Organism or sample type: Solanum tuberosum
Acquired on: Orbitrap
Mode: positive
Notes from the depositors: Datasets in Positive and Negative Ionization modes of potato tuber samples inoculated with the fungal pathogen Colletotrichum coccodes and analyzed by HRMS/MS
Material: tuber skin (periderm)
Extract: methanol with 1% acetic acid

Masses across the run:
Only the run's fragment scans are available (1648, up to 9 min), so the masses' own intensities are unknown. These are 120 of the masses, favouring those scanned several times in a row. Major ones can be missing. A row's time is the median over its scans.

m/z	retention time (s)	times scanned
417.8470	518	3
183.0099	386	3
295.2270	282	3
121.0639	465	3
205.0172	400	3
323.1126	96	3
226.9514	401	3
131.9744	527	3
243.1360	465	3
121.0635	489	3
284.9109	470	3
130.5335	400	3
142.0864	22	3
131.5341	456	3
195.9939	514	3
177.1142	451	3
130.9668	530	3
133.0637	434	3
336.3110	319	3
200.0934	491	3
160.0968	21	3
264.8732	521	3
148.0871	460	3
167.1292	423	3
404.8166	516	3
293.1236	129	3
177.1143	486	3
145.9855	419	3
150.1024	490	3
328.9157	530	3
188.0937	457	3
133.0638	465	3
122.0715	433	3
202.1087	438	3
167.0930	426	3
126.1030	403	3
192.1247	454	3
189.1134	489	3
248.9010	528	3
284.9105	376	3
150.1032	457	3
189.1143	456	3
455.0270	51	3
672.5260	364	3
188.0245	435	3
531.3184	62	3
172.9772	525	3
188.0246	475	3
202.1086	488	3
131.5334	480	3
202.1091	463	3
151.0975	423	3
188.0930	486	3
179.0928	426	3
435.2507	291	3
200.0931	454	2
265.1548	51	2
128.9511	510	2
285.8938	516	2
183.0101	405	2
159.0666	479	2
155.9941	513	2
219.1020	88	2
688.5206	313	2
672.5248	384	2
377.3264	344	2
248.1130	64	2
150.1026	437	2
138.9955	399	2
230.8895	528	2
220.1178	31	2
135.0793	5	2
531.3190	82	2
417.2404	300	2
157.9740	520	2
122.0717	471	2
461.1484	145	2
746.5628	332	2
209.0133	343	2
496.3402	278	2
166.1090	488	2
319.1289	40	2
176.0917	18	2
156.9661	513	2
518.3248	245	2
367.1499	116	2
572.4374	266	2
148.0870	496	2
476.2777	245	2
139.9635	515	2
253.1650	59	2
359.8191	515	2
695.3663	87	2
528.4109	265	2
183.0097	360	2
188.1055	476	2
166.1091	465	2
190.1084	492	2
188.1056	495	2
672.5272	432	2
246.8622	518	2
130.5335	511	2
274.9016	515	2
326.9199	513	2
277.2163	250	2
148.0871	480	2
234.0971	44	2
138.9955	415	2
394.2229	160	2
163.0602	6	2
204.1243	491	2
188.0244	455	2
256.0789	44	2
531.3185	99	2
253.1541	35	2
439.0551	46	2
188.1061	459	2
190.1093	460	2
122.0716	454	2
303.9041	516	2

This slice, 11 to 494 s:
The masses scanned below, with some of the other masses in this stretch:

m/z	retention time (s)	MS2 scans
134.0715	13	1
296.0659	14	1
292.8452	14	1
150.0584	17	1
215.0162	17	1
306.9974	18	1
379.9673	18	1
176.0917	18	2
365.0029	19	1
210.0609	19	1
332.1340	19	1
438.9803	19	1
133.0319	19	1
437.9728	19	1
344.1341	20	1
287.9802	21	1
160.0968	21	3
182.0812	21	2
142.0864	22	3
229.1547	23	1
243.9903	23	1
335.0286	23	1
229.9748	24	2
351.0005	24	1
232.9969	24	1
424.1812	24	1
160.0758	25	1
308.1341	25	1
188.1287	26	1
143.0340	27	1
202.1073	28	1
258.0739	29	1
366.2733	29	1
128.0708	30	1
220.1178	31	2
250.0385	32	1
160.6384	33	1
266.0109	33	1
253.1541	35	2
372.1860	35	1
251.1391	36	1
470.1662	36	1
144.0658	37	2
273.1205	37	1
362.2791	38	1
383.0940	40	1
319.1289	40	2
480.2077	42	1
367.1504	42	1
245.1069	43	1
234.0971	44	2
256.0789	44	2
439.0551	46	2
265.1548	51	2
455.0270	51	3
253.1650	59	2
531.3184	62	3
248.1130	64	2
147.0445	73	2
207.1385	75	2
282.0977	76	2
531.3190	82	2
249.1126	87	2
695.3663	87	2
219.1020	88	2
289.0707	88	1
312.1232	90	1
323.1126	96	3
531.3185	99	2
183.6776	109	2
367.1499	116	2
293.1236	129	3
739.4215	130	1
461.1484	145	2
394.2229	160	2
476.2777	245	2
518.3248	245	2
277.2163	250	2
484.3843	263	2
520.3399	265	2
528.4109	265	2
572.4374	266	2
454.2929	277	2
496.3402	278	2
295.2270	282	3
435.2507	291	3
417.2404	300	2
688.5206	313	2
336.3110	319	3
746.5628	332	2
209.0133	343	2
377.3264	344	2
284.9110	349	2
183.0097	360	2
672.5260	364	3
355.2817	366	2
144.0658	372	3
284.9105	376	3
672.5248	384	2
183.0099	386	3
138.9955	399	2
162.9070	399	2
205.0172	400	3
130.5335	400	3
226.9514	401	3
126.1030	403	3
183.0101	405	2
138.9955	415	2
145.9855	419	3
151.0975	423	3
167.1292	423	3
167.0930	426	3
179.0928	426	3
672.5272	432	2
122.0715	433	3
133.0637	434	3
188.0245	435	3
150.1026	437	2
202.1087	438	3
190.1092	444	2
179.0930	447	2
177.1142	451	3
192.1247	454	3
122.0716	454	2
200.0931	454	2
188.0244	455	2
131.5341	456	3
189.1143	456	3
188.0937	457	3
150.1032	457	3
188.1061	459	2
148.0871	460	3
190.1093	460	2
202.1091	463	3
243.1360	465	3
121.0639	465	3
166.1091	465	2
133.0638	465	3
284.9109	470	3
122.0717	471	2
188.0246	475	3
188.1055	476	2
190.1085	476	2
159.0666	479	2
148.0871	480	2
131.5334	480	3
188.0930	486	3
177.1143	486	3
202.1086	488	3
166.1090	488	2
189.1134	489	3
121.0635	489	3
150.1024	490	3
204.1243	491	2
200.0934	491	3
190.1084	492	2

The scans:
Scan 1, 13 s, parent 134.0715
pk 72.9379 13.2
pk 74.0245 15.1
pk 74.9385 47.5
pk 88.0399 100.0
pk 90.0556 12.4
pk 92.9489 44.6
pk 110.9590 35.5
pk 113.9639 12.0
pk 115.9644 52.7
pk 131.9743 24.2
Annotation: Ion formula probably C7H8N3+. This spectrum alone may not be enough to confirm it. Much of the strong signal is not assigned to this ion.

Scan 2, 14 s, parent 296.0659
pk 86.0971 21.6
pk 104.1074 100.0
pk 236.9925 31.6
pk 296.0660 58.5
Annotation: [M+K]+ of C8H20NO6P, probably Glycero-3-phosphocholine, C[N+](C)(C)CCOP(=O)([O-])OCC(O)CO. Confidence 0.87. Class: Glycerophospholipids.
Peaks: 86.0971 = C5H12N+; 104.1074 = C5H14NO+ choline; 236.9925 = C5H11KO6P+ (loss of C3H9N); 296.0660 = precursor
Candidates for C8H20NO6P [M+K]+, with the chance of each: Glycero-3-phosphocholine, C[N+](C)(C)CCOP(=O)([O-])OCC(O)CO 0.87; other 0.13

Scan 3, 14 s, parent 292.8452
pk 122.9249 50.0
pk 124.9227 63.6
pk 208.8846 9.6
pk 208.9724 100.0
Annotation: Likely inorganic or metal-containing ion. Confidence 0.80.

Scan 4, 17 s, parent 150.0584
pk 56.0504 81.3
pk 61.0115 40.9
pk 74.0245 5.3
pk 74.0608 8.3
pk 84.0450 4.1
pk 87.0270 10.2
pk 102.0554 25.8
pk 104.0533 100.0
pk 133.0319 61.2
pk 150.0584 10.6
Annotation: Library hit: Methionine; C5H11NO2S; [M+H]+; CSCCC(N)C(=O)O.
Peaks: 56.0504 = C3H6N+ (loss of C2H6O2S); 61.0115 = C2H5S+ (loss of C3H7NO2); 74.0245 = C2H4NO2+ (loss of C3H8S); 74.0608 = C3H8NO+ (loss of C2H4OS); 84.0450 = C4H6NO+; 87.0270 = C4H7S+ (loss of CH5NO2); 102.0554 = C4H8NO2+ (loss of CH4S); 104.0533 = C4H10NS+ (loss of CH2O2); 133.0319 = C5H9O2S+ (loss of NH3); 150.0584 = precursor

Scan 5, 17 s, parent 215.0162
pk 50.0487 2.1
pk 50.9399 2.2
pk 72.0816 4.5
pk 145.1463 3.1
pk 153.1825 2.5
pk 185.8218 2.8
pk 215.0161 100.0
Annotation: Composition C6H8NaO7+; not identified further. This ion alone may not settle the call.

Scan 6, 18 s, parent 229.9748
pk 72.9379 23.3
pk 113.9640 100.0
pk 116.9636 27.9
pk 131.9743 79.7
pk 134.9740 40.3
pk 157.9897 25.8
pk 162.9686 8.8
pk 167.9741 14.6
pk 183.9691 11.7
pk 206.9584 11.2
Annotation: Likely inorganic or metal-containing ion. Confidence 0.80.

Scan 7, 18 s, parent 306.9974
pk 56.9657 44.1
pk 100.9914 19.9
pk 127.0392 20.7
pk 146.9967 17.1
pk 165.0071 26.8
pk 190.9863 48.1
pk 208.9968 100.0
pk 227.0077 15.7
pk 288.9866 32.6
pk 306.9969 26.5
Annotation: Reads as calcium adduct ion (CaC8H11O10+). Confidence 0.92.

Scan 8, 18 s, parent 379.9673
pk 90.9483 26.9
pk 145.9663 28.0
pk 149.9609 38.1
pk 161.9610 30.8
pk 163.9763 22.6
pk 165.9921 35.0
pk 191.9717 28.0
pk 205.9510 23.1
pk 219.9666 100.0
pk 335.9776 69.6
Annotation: Likely inorganic or metal-containing ion. Confidence 0.80.

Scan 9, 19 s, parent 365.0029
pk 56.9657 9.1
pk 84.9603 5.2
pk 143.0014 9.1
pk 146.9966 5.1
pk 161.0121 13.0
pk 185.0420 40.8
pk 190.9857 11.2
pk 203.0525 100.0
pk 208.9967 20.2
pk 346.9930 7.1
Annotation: Reads as calcium adduct ion (CaC17H11NO4S+). Confidence 0.52.

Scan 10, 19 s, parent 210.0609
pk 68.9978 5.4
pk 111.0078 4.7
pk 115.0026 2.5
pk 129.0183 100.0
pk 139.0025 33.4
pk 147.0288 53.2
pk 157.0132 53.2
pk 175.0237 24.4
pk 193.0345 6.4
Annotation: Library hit: Citric acid; C6H8O7; [M+NH4]+; O=C(O)CC(O)(CC(=O)O)C(=O)O.
Peaks: 68.9978 = C3HO2+; 111.0078 = C5H3O3+; 115.0026 = C4H3O4+; 129.0183 = C5H5O4+; 147.0288 = C5H7O5+ (loss of CH5NO2); 157.0132 = C6H5O5+ (loss of 2 H2O + NH3); 175.0237 = C6H7O6+ (loss of H2O + NH3); 193.0345 = C6H9O7+ (loss of NH3)

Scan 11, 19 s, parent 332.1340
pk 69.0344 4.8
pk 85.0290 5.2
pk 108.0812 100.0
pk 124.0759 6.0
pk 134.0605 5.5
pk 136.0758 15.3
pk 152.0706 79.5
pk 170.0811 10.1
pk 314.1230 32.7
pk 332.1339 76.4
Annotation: [M+H]+ of C14H21NO8; a weak lead is Pyridoxine + O-Hex, Cc1ncc(COC2OC(CO)C(O)C(O)C2O)c(CO)c1O or something close to it. Confidence 0.68.
Peaks: 69.0344 = C4H5O+; 85.0290 = C4H5O2+; 108.0812 = C7H10N+; 124.0759 = C7H10NO+; 134.0605 = C8H8NO+; 136.0758 = C8H10NO+; 152.0706 = C8H10NO2+; 170.0811 = C8H12NO3+; 314.1230 = C14H20NO7+ (loss of H2O); 332.1339 = precursor
Candidates for C14H21NO8 [M+H]+, with the chance of each: Pyridoxine + O-Hex, Cc1ncc(COC2OC(CO)C(O)C(O)C2O)c(CO)c1O 0.24; Cc1ncc(COCC2OC(O)C(O)C(O)C2O)c(CO)c1O 0.06; Cc1ncc(COC2(CO)OC(CO)C(O)C2O)c(CO)c1O 0.04; other 0.66

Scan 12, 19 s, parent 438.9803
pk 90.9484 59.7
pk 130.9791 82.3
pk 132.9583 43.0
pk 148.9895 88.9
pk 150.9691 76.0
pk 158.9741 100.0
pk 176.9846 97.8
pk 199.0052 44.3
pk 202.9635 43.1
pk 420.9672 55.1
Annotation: Likely inorganic or metal-containing ion. Confidence 0.80.

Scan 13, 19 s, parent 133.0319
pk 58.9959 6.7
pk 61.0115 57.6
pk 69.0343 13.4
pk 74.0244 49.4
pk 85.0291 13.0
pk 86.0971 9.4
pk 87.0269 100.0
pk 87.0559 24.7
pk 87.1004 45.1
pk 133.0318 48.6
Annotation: Elutes with scan 4, and the two masses fit one molecule, C5H11NO2S, as [M+H]+ there and [M+H-NH3]+ here. That would make the ion C5H9O2S+.
Peaks: 58.9959 = C2H3S+ (loss of C3H6O2); 61.0115 = C2H5S+ (loss of C3H4O2); 69.0343 = C4H5O+ (loss of CH4OS); 85.0291 = C4H5O2+ (loss of CH4S); 87.0269 = C4H7S+ (loss of CH2O2); 133.0318 = precursor

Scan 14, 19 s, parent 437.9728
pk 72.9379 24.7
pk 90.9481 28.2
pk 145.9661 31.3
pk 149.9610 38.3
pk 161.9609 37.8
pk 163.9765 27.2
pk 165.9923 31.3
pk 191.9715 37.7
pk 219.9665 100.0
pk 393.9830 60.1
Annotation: Likely inorganic or metal-containing ion. Confidence 0.80.

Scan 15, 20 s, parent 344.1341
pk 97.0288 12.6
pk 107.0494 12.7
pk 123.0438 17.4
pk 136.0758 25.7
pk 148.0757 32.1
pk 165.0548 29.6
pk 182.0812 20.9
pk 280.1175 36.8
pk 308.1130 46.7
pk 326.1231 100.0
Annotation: Likely formula C15H21NO8 ([M+H]+, ion C15H22NO8+). Confidence 0.99.
Peaks: 97.0288 = C5H5O2+; 107.0494 = C7H7O+; 123.0438 = C7H7O2+; 136.0758 = C8H10NO+; 148.0757 = C9H10NO+; 165.0548 = C9H9O3+; 182.0812 = C9H12NO3+; 280.1175 = C14H18NO5+ (loss of CH2O2 + H2O); 308.1130 = C15H18NO6+ (loss of 2 H2O); 326.1231 = C15H20NO7+ (loss of H2O)
Candidates for C15H21NO8 [M+H]+, with the chance of each: N-(1-deoxy-fructopyranos-1-yl)-tyrosine betaine, O=C(O)C(Cc1ccc(O)cc1)NCC1(O)OCC(O)C(O)C1O 0.18; N-Fructosyl tyrosine, O=C(O)C(Cc1ccc(O)cc1)NCC1(O)OC(CO)C(O)C1O 0.17; O=C(O)C(Cc1ccc(O)cc1)NCC(=O)C(O)C(O)C(O)CO 0.03; other 0.62

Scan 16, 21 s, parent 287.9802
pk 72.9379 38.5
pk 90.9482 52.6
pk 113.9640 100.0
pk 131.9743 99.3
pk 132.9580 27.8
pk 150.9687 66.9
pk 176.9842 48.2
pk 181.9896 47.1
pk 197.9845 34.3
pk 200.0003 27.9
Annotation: Likely inorganic or metal-containing ion. Confidence 0.80.

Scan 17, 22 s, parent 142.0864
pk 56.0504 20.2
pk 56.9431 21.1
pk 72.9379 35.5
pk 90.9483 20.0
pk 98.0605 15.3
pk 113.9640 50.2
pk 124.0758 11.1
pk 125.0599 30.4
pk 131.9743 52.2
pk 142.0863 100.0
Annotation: Composition C7H12NO2+; not identified further. Possibly formed in the source.

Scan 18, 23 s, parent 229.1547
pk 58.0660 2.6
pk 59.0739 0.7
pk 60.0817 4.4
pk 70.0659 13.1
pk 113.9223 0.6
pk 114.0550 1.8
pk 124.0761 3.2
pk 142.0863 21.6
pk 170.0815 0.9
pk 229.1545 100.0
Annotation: [M]+ of C11H21N2O3, probably Tmap, CC(C(=O)N1CCCC1C(=O)[O-])[N+](C)(C)C. Confidence 0.71.
Peaks: 58.0660 = C3H8N+; 60.0817 = C3H10N+ protonated trimethylamine; 70.0659 = C4H8N+ pyrrolinium (proline/pyrrolidine immonium); 114.0550 = C5H8NO2+; 124.0761 = C7H10NO+; 142.0863 = C7H12NO2+ (loss of C4H9NO); 170.0815 = C8H12NO3+ (loss of C3H9N); 229.1545 = precursor
Candidates for C11H20N2O3 [M]+, with the chance of each: Tmap, CC(C(=O)N1CCCC1C(=O)[O-])[N+](C)(C)C 0.71; other 0.29

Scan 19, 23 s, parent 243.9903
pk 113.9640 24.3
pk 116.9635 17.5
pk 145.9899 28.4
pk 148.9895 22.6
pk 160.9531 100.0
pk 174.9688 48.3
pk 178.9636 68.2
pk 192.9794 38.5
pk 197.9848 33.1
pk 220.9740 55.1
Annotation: Likely inorganic or metal-containing ion. Confidence 0.80.

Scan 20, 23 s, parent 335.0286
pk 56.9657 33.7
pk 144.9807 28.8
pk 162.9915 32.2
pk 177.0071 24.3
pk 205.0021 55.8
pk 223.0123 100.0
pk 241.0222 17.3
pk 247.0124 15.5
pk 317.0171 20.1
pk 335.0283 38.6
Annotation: Likely metal adduct ion. Confidence 0.90.

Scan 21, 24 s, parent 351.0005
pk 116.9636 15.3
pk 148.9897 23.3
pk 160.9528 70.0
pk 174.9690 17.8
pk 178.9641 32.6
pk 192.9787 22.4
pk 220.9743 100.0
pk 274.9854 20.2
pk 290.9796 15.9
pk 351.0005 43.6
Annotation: Ion formula probably C9H14NaO9P2+. Confidence 0.53.
Peaks: 160.9528 = C2H4NaO3P2+; 174.9690 = C3H6NaO3P2+; 178.9641 = C2H6NaO4P2+; 192.9787 = C3H8NaO4P2+; 220.9743 = C4H8NaO5P2+; 274.9854 = C7H10NaO6P2+ (loss of C2H4O3); 290.9796 = C7H10NaO7P2+ (loss of C2H4O2); 351.0005 = precursor

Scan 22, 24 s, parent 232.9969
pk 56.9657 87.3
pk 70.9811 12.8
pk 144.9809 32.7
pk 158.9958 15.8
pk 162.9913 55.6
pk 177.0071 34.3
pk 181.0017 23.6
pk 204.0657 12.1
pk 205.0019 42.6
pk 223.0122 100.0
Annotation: Reads as calcium adduct ion (CaC6H9O7+). Confidence 0.96.

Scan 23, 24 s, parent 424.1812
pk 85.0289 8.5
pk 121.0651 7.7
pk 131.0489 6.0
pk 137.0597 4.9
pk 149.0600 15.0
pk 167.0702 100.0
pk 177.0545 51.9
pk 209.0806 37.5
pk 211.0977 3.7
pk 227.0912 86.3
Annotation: Likely formula C17H26O11 ([M+NH4]+, ion C17H30NO11+). Confidence 1.00.
Peaks: 85.0289 = C4H5O2+; 121.0651 = C8H9O+; 131.0489 = C9H7O+; 137.0597 = C8H9O2+; 149.0600 = C9H9O2+; 167.0702 = C9H11O3+; 177.0545 = C10H9O3+; 209.0806 = C11H13O4+; 227.0912 = C11H15O5+
Candidates for C17H26O11 [M+NH4]+, with the chance of each: COc1cc(C(O)C(O)CO)cc(OC)c1OC1OC(CO)C(O)C(O)C1O 0.15; COc1cc(C(O)C(CO)OC2OC(CO)C(O)C(O)C2O)cc(OC)c1O 0.13; COc1cc(C(OC2OC(CO)C(O)C(O)C2O)C(O)CO)cc(OC)c1O 0.12; COc1cc(C(O)C(O)COC2OC(CO)C(O)C(O)C2O)cc(OC)c1O 0.03; other 0.57

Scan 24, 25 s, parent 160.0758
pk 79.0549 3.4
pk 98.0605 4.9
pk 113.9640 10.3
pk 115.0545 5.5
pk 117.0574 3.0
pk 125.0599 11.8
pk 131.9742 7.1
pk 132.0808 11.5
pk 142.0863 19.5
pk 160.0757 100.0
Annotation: Composition C10H10NO+; not identified further. This scan alone may not settle the call.

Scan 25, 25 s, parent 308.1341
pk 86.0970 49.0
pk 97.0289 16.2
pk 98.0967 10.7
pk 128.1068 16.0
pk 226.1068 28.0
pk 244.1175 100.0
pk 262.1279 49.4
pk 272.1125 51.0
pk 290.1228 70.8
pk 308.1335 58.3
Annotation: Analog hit: a known compound | CC(C)(C)C(N)C(=O)OCC(=O)C(O)C(O)C(O)CO | [M+H]+ | delta +13.9793 | +O -H2. Formula C12H21NO8, [M+H]+. Reads as CH2 oxidized to a carbonyl. Treat the relationship as a lead only.
Peaks: 86.0970 = C5H12N+; 97.0289 = C5H5O2+; 98.0967 = C6H12N+; 128.1068 = C7H14NO+; 226.1068 = C11H16NO4+; 244.1175 = C11H18NO5+ (loss of CH2O2 + H2O); 262.1279 = C11H20NO6+ (loss of CH2O2); 272.1125 = C12H18NO6+ (loss of 2 H2O); 290.1228 = C12H20NO7+ (loss of H2O); 308.1335 = precursor

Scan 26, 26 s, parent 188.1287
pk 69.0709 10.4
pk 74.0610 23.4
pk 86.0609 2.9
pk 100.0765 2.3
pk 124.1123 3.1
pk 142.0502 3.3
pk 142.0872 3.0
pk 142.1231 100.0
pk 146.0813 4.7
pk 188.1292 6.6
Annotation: [M+H]+ of C9H17NO3; probably 4-methyl-2-(2-oxopropylamino)pentanoic acid, CC(=O)CNC(CC(C)C)C(=O)O or a near isomer. Confidence 0.73.
Peaks: 69.0709 = C5H9+; 74.0610 = C3H8NO+; 142.1231 = C8H16NO+ (loss of CH2O2); 146.0813 = C6H12NO3+ (loss of C3H6); 188.1292 = precursor

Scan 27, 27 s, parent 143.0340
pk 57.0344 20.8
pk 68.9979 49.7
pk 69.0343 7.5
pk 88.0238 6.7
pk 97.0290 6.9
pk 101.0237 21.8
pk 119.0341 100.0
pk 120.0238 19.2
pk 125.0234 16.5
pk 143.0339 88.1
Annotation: Composition C6H7O4+; not identified further.

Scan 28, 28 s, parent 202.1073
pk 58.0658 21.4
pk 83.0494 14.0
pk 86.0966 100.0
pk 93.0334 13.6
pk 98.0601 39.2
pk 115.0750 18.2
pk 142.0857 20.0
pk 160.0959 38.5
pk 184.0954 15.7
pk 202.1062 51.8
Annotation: Mass differences fit C2H2O to 160.0959, C2H4O2 to 142.0857. Low-mass fragments fit 98.0601 C5H8NO+, 86.0966 C5H12N+, 83.0494 C5H7O+, 58.0658 C3H8N+.

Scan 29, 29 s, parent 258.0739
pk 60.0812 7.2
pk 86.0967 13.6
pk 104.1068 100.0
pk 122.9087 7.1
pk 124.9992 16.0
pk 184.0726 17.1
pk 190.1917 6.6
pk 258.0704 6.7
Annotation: Composition C12H13NNaO4+; not identified further. This ion alone may not settle the call. Much of the strong signal is not assigned to this ion.

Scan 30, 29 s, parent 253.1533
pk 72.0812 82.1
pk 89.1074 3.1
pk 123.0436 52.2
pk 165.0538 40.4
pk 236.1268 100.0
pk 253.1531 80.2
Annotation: Mass differences fit NH3 to 236.1268. Low-mass fragments fit 72.0812 C4H10N+. Formula candidates: C11H22N2NaO3+, score 0.09.

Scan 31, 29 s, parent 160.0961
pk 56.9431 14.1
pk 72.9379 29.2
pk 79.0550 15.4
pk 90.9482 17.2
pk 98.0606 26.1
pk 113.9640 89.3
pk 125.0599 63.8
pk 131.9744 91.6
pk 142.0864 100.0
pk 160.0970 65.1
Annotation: Ion formula probably C7H14NO3+.

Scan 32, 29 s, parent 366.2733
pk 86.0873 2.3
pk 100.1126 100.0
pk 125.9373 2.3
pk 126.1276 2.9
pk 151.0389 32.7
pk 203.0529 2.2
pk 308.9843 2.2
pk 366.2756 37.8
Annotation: Likely formula C20H35N3O3 ([M+H]+, ion C20H36N3O3+). Confidence 0.76.
Peaks: 100.1126 = C6H14N+; 151.0389 = C8H7O3+; 366.2756 = precursor
Candidates for C20H35N3O3 [M+H]+, with the chance of each: COc1cc(C(=O)N(CCCCN(C)C)CCCCN(C)C)ccc1O (in silico) 0.20; other 0.80

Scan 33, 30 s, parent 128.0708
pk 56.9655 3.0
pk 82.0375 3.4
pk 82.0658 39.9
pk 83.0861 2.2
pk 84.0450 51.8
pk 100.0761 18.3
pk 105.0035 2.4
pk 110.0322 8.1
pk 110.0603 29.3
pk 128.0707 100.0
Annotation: Composition C6H10NO2+; not identified further. Confidence 1.00.
Peaks: 82.0658 = C5H8N+ (loss of CH2O2); 84.0450 = C4H6NO+ (loss of C2H4O); 100.0761 = C5H10NO+ (loss of CO); 110.0603 = C6H8NO+ (loss of H2O); 128.0707 = precursor
Candidates for C6H11NO3 [M+H-H2O]+, with the chance of each: 4-amino-5-oxohexanoic acid, CC(=O)C(N)CCC(=O)O 0.13; Allysine, NC(CCCC=O)C(=O)O 0.03; other 0.84

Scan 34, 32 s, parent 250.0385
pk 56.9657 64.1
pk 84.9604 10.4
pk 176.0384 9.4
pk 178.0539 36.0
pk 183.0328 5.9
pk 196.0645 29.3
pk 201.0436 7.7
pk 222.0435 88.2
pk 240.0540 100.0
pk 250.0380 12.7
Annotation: Reads as calcium adduct ion (CaC10H12NO4+). Confidence 0.94.

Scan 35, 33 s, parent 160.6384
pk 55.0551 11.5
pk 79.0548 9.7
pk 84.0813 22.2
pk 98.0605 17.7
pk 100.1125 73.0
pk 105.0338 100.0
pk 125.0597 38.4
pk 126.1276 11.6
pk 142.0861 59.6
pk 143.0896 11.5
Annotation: Unknown.

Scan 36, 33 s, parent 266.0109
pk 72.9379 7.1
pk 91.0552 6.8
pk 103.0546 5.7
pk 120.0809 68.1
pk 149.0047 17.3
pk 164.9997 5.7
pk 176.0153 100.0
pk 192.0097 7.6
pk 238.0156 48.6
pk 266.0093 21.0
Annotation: Reads as iron adduct ion (FeC10H12NO4+). Confidence 0.74.

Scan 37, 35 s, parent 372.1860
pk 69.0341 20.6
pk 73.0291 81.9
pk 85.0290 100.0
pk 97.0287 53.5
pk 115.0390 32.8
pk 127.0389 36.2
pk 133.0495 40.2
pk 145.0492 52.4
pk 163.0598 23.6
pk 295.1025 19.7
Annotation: Likely formula C14H26O10 ([M+NH4]+, ion C14H30NO10+). Confidence 0.91. Class: Organooxygen compounds.
Peaks: 69.0341 = C4H5O+; 73.0291 = C3H5O2+; 85.0290 = C4H5O2+; 97.0287 = C5H5O2+; 115.0390 = C5H7O3+; 127.0389 = C6H7O3+; 133.0495 = C5H9O4+; 145.0492 = C6H9O4+; 163.0598 = C6H11O5+; 295.1025 = C11H19O9+
Candidates for C14H26O10 [M+NH4]+, with the chance of each: CCCOC1OC(COC2OCC(O)C(O)C2O)C(O)C(O)C1O 0.16; CC(C)OC1OC(COC2OCC(O)C(O)C2O)C(O)C(O)C1O 0.04; CC(C)OC1OC(COC2OCC(O)(CO)C2O)C(O)C(O)C1O 0.03; other 0.77

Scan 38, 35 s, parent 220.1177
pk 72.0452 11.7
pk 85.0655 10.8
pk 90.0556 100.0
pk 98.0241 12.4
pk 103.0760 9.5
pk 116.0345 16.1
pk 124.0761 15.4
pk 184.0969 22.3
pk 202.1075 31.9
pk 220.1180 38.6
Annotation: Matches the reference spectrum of pantothenic acid. Formula C9H17NO5, ion [M+H]+, structure CC(C)(CO)C(O)C(=O)NCCC(=O)O.
Peaks: 72.0452 = C3H6NO+; 85.0655 = C5H9O+; 90.0556 = C3H8NO2+; 98.0241 = C4H4NO2+; 103.0760 = C5H11O2+; 116.0345 = C4H6NO3+; 124.0761 = C7H10NO+; 184.0969 = C9H14NO3+ (loss of 2 H2O); 202.1075 = C9H16NO4+ (loss of H2O); 220.1180 = precursor

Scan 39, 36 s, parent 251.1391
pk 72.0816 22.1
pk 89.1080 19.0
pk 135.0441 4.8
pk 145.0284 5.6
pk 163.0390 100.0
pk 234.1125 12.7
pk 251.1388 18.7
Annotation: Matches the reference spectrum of Caffeoyl putrescin. Formula C13H18N2O3, ion [M+H]+, structure c1c(C=CC(=O)NCCCCN)ccc(O)c1O.
Peaks: 72.0816 = C4H10N+; 89.1080 = C4H13N2+; 135.0441 = C8H7O2+; 163.0390 = C9H7O3+ caffeoyl acylium; 234.1125 = C13H16NO3+ (loss of NH3); 251.1388 = precursor

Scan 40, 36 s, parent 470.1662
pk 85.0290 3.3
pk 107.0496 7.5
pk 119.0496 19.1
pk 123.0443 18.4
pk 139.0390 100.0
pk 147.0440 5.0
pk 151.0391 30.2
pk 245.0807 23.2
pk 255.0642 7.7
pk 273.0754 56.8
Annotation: Likely formula C21H24O11 ([M+NH4]+, ion C21H28NO11+). Confidence 0.98.
Peaks: 107.0496 = C7H7O+; 119.0496 = C8H7O+; 123.0443 = C7H7O2+; 139.0390 = C7H7O3+; 147.0440 = C9H7O2+; 151.0391 = C8H7O3+; 245.0807 = C14H13O4+; 273.0754 = C15H13O5+

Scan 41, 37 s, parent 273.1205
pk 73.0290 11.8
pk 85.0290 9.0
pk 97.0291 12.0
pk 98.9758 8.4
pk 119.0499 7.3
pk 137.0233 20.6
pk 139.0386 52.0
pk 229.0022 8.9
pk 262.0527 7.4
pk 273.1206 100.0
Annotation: Appears at about the same time as scan 39, and the two masses fit one molecule, C13H18N2O3, as [M+H]+ there and [M+Na]+ here. That would make the ion C13H18N2NaO3+.
Peaks: 73.0290 = C3H5O2+; 85.0290 = C4H5O2+; 97.0291 = C5H5O2+; 119.0499 = C8H7O+; 137.0233 = C7H5O3+; 139.0386 = C7H7O3+; 273.1206 = precursor

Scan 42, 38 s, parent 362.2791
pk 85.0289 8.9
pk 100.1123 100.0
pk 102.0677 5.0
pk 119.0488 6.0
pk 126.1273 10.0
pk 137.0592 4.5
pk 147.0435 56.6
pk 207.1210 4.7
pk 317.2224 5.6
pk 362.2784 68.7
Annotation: Low-mass fragments fit 126.1273 C8H16N+, 100.1123 C6H14N+, 85.0289 C4H5O2+.

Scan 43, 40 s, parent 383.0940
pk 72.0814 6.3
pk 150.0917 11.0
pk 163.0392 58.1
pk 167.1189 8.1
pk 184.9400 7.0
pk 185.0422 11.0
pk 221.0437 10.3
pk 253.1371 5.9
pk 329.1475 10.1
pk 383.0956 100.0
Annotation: [M+Na]+ of C15H20O10; probably COc1cc(C(=O)OC2OC(CO)C(O)C(O)C2O)cc(O)c1OC or a near isomer. Confidence 0.73.
Peaks: 163.0392 = C9H7O3+; 185.0422 = C6H10NaO5+; 383.0956 = precursor

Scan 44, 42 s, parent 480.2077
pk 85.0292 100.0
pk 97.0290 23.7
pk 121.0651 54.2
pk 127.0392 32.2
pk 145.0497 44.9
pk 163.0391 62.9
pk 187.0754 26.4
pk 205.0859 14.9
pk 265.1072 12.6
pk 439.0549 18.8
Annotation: [M+NH4]+ of C20H30O12; a weak lead is OCC1OC(OCCc2ccc(OC3OC(CO)C(O)C(O)C3O)cc2)C(O)C(O)C1O or something close to it. Confidence 0.52.
Peaks: 85.0292 = C4H5O2+; 97.0290 = C5H5O2+; 121.0651 = C8H9O+; 127.0392 = C6H7O3+; 145.0497 = C6H9O4+; 163.0391 = C9H7O3+; 187.0754 = C12H11O2+; 205.0859 = C12H13O3+

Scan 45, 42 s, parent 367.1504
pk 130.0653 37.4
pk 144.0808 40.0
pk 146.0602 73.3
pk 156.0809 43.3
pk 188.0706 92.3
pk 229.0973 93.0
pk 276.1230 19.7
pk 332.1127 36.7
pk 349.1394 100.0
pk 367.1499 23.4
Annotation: [M+H]+ of C17H22N2O7; probably 1-beta-D-Glucopyranosyl-L-tryptophan, NC(Cc1cn(C2OC(CO)C(O)C(O)C2O)c2ccccc12)C(=O)O or a near isomer. Confidence 0.86.
Peaks: 130.0653 = C9H8N+; 144.0808 = C10H10N+; 146.0602 = C9H8NO+; 156.0809 = C11H10N+; 188.0706 = C11H10NO2+; 229.0973 = C13H13N2O2+; 276.1230 = C15H18NO4+ (loss of C2H5NO3); 332.1127 = C17H18NO6+ (loss of H2O + NH3); 349.1394 = C17H21N2O6+ (loss of H2O); 367.1499 = precursor

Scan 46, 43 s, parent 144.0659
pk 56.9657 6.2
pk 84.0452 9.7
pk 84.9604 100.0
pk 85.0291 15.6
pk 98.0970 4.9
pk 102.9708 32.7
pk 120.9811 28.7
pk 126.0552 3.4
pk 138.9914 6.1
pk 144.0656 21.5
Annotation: Ion formula probably C6H10NO3+. This scan alone may not settle the call. Much of the strong signal is not assigned to this ion.

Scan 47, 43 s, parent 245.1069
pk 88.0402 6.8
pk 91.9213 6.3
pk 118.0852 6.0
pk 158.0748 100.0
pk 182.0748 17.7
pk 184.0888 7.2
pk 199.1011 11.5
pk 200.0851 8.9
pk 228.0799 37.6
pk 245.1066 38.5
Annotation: Best formula C9H16N4O2S as [M+H]+; not identified further.
Peaks: 88.0402 = C3H6NO2+; 158.0748 = C6H12N3S+ (loss of C3H5NO2); 182.0748 = C8H12N3S+ (loss of CH5NO2); 199.1011 = C8H15N4S+ (loss of CH2O2); 200.0851 = C8H14N3OS+ (loss of CH3NO); 228.0799 = C9H14N3O2S+ (loss of NH3); 245.1066 = precursor

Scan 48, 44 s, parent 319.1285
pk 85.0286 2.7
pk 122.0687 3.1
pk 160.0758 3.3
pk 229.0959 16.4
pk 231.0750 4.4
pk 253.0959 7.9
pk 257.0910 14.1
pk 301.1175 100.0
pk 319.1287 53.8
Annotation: Likely formula C16H18N2O5 ([M+H]+, ion C16H19N2O5+).

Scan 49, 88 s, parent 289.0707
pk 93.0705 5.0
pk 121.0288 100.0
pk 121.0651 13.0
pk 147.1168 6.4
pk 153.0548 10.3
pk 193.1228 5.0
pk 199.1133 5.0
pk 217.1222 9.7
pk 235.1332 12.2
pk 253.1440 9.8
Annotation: Likely formula C15H12O6 ([M+H]+, ion C15H13O6+). Confidence 0.86.
Peaks: 93.0705 = C7H9+; 121.0288 = C7H5O2+; 121.0651 = C8H9O+; 153.0548 = C8H9O3+

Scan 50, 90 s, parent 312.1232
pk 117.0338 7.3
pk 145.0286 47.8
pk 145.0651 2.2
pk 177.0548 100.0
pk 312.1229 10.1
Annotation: Composition C18H18NO4+; not identified further. Confidence 1.00.
Peaks: 117.0338 = C8H5O+; 145.0286 = C9H5O2+; 177.0548 = C10H9O3+; 312.1229 = precursor

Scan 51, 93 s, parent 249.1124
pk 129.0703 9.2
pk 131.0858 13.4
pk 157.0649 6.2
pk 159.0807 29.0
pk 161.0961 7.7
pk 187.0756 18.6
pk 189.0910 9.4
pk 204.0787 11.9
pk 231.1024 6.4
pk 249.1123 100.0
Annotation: Composition C14H17O4+; not identified further. Confidence 1.00.
Peaks: 129.0703 = C10H9+; 131.0858 = C10H11+; 157.0649 = C11H9O+ (loss of C3H8O3); 159.0807 = C11H11O+ (loss of C3H6O3); 161.0961 = C11H13O+ (loss of C3H4O3); 187.0756 = C12H11O2+ (loss of C2H6O2); 189.0910 = C12H13O2+ (loss of C2H4O2); 204.0787 = C12H12O3+•; 231.1024 = C14H15O3+ (loss of H2O); 249.1123 = precursor

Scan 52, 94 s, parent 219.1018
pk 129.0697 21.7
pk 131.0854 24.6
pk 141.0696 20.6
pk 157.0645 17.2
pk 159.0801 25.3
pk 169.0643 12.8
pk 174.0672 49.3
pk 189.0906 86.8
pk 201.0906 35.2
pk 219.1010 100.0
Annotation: Composition C13H15O3+; not identified further. Confidence 1.00.
Peaks: 129.0697 = C10H9+ (loss of C3H6O3); 131.0854 = C10H11+ (loss of C3H4O3); 141.0696 = C11H9+ (loss of C2H6O3); 157.0645 = C11H9O+ (loss of C2H6O2); 159.0801 = C11H11O+ (loss of C2H4O2); 169.0643 = C12H9O+; 174.0672 = C11H10O2+•; 189.0906 = C12H13O2+ (loss of CH2O); 201.0906 = C13H13O2+ (loss of H2O); 219.1010 = precursor

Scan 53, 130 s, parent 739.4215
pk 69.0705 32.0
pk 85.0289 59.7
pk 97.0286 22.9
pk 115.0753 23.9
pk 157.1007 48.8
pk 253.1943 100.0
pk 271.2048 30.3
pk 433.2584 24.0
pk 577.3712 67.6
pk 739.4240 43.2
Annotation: Mass differences fit C6H10O5 to 577.3712. Low-mass fragments fit 97.0286 C5H5O2+, 85.0289 C4H5O2+, 69.0705 C5H9+.

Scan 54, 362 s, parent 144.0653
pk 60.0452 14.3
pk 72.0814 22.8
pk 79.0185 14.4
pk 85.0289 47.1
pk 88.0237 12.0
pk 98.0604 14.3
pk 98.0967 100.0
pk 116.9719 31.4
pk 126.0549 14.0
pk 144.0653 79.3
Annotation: Composition C6H10NO3+; not identified further.

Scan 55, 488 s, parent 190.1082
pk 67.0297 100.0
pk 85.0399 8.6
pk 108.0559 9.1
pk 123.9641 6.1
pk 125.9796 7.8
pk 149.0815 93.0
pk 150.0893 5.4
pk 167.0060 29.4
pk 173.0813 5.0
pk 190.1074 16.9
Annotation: Ion formula probably C9H12N5+. This scan alone may not settle the call. Confidence 0.89.
Peaks: 67.0297 = C3H3N2+; 108.0559 = C5H6N3+ (loss of C4H6N2); 149.0815 = C7H9N4+ (loss of C2H3N); 190.1074 = precursor

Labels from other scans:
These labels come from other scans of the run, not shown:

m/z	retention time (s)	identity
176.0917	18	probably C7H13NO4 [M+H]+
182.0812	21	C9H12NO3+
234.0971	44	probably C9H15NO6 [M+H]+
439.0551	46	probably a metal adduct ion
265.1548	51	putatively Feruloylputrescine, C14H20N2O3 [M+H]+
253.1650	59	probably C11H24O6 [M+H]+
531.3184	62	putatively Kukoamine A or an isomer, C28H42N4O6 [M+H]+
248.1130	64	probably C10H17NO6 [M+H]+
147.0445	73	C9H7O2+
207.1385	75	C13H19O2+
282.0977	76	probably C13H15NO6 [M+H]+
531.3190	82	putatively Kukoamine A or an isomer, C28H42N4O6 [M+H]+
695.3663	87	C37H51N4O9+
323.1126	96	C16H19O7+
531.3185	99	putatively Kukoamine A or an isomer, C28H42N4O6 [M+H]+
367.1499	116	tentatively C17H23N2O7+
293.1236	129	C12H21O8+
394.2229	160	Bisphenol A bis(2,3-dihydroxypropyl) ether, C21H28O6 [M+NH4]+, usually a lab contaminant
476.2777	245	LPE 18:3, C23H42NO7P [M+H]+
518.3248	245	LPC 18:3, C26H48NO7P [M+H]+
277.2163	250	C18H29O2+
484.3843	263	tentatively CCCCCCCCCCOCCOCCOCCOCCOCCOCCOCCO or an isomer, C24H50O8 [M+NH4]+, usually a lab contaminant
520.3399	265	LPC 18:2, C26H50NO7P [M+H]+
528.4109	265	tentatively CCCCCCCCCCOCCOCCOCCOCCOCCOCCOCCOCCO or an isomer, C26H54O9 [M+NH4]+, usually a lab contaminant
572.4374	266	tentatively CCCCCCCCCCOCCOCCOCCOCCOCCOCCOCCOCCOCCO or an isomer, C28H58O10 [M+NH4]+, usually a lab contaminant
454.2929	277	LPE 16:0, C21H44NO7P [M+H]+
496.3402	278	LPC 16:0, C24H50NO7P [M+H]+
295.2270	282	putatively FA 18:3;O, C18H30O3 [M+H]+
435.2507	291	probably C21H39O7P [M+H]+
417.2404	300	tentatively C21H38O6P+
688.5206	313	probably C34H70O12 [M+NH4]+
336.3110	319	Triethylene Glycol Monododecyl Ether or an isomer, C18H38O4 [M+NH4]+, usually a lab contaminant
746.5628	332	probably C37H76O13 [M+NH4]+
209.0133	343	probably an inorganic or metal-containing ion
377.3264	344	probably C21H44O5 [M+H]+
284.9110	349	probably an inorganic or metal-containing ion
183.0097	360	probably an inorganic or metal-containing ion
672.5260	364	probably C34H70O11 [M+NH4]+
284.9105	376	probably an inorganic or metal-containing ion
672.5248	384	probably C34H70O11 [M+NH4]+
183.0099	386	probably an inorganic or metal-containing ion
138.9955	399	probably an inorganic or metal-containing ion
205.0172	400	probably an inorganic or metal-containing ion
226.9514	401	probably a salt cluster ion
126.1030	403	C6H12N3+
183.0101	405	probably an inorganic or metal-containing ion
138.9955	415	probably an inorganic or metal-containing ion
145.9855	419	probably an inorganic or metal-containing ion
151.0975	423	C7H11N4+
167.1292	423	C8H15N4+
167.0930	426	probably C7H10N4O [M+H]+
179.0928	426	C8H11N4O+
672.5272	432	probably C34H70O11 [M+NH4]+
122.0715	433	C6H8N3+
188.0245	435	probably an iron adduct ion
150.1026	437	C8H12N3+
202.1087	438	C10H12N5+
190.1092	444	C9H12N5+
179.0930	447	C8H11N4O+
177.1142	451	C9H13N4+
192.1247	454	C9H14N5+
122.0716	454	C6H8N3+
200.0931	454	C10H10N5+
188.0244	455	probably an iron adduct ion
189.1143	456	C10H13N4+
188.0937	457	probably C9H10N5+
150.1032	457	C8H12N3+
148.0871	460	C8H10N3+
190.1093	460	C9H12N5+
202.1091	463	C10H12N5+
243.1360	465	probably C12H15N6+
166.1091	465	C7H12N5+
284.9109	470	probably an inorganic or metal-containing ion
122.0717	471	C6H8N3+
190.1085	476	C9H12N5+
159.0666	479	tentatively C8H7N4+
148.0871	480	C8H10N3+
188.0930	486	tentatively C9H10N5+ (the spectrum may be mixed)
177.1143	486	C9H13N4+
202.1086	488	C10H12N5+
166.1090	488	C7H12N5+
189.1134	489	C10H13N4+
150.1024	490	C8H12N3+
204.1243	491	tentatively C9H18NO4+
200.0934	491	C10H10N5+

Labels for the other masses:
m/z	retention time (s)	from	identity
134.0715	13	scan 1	tentatively C7H8N3+ (the spectrum may be mixed)
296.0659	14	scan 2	likely Glycero-3-phosphocholine, C8H20NO6P [M+K]+
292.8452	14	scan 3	probably an inorganic or metal-containing ion
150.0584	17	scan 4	putatively Methionine, C5H11NO2S [M+H]+
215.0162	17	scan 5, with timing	probably [M+Na]+ of the molecule that gives 210.0609 (putatively Citric acid)
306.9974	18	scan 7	probably a calcium adduct ion
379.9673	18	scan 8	probably an inorganic or metal-containing ion
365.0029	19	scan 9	probably a calcium adduct ion
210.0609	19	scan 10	putatively Citric acid, C6H8O7 [M+NH4]+
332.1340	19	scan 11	tentatively Pyridoxine + O-Hex or an isomer, C14H21NO8 [M+H]+
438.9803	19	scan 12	probably an inorganic or metal-containing ion
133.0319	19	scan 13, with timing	probably [M+H-NH3]+ of the molecule that gives 150.0584 (putatively Methionine)
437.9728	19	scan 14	probably an inorganic or metal-containing ion
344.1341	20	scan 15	probably C15H21NO8 [M+H]+
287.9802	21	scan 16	probably an inorganic or metal-containing ion
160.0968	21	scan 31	tentatively C7H14NO3+
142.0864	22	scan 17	probably C7H12NO2+
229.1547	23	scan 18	likely Tmap, C11H21N2O3 [M]+
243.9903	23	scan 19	probably an inorganic or metal-containing ion
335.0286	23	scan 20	probably a metal adduct ion
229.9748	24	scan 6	probably an inorganic or metal-containing ion
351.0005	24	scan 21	tentatively C9H14NaO9P2+
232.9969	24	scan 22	probably a calcium adduct ion
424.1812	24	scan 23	probably C17H26O11 [M+NH4]+
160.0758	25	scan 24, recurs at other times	probably C10H10NO+ (perhaps background, or a peak's tail)
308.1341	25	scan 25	probably C12H21NO8 [M+H]+
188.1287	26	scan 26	likely 4-methyl-2-(2-oxopropylamino)pentanoic acid or an isomer, C9H17NO3 [M+H]+
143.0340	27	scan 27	probably C6H7O4+
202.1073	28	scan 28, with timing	probably [M+H-H2O]+ of the molecule that gives 220.1178 (putatively pantothenic acid)
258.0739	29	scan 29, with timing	probably C12H13NNaO4+ (the spectrum may be mixed), though it may just be [M+K]+ of the molecule that gives 220.1178 (putatively pantothenic acid)
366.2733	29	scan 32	probably C20H35N3O3 [M+H]+
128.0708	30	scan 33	C6H10NO2+
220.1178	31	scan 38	putatively pantothenic acid, C9H17NO5 [M+H]+
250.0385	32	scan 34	probably a calcium adduct ion
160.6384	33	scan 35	no label
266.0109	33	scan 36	probably an iron adduct ion
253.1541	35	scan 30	no label
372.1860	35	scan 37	probably C14H26O10 [M+NH4]+
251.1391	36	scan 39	putatively Caffeoyl putrescin, C13H18N2O3 [M+H]+
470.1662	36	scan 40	probably C21H24O11 [M+NH4]+
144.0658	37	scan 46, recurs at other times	tentatively C6H10NO3+ (the spectrum may be mixed) (perhaps background, or a peak's tail)
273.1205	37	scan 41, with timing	probably [M+Na]+ of the molecule that gives 251.1391 (putatively Caffeoyl putrescin)
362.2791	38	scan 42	no label
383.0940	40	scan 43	likely COc1cc(C(=O)OC2OC(CO)C(O)C(O)C2O)cc(O)c1OC or an isomer, C15H20O10 [M+Na]+
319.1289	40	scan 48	probably C16H18N2O5 [M+H]+
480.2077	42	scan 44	tentatively OCC1OC(OCCc2ccc(OC3OC(CO)C(O)C(O)C3O)cc2)C(O)C(O)C1O or an isomer, C20H30O12 [M+NH4]+
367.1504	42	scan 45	likely 1-beta-D-Glucopyranosyl-L-tryptophan or an isomer, C17H22N2O7 [M+H]+
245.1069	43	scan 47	probably C9H16N4O2S [M+H]+
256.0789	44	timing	probably [M+Na]+ of the molecule that gives 234.0971 (C9H15NO6)
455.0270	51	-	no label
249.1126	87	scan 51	C14H17O4+
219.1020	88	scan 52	C13H15O3+
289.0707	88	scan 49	probably C15H12O6 [M+H]+
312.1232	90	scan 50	C18H18NO4+
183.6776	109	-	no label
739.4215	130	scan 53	no label
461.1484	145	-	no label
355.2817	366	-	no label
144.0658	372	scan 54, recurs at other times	probably C6H10NO3+ (perhaps background, or a peak's tail)
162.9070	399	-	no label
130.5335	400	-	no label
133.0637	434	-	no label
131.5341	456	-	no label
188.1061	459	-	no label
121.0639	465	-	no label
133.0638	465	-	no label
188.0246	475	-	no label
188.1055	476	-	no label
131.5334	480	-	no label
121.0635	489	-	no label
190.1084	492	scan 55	tentatively C9H12N5+

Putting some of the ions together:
- At 17 s, 2 masses probably come from one molecule, putatively Methionine (C5H11NO2S): 150.0584 [M+H]+ and 133.0319 [M+H-NH3]+.
- At 19 s, 2 masses probably come from one molecule, putatively Citric acid (C6H8O7): 210.0609 [M+NH4]+ and 215.0162 [M+Na]+.
- At 31 s, 2 masses probably come from one molecule, putatively pantothenic acid (C9H17NO5): 220.1178 [M+H]+ and 202.1073 [M+H-H2O]+.
- At 36 s, 2 masses probably come from one molecule, putatively Caffeoyl putrescin (C13H18N2O3): 251.1391 [M+H]+ and 273.1205 [M+Na]+.
- At 44 s, 2 masses probably come from one molecule, C9H15NO6: 234.0971 [M+H]+ and 256.0789 [M+Na]+.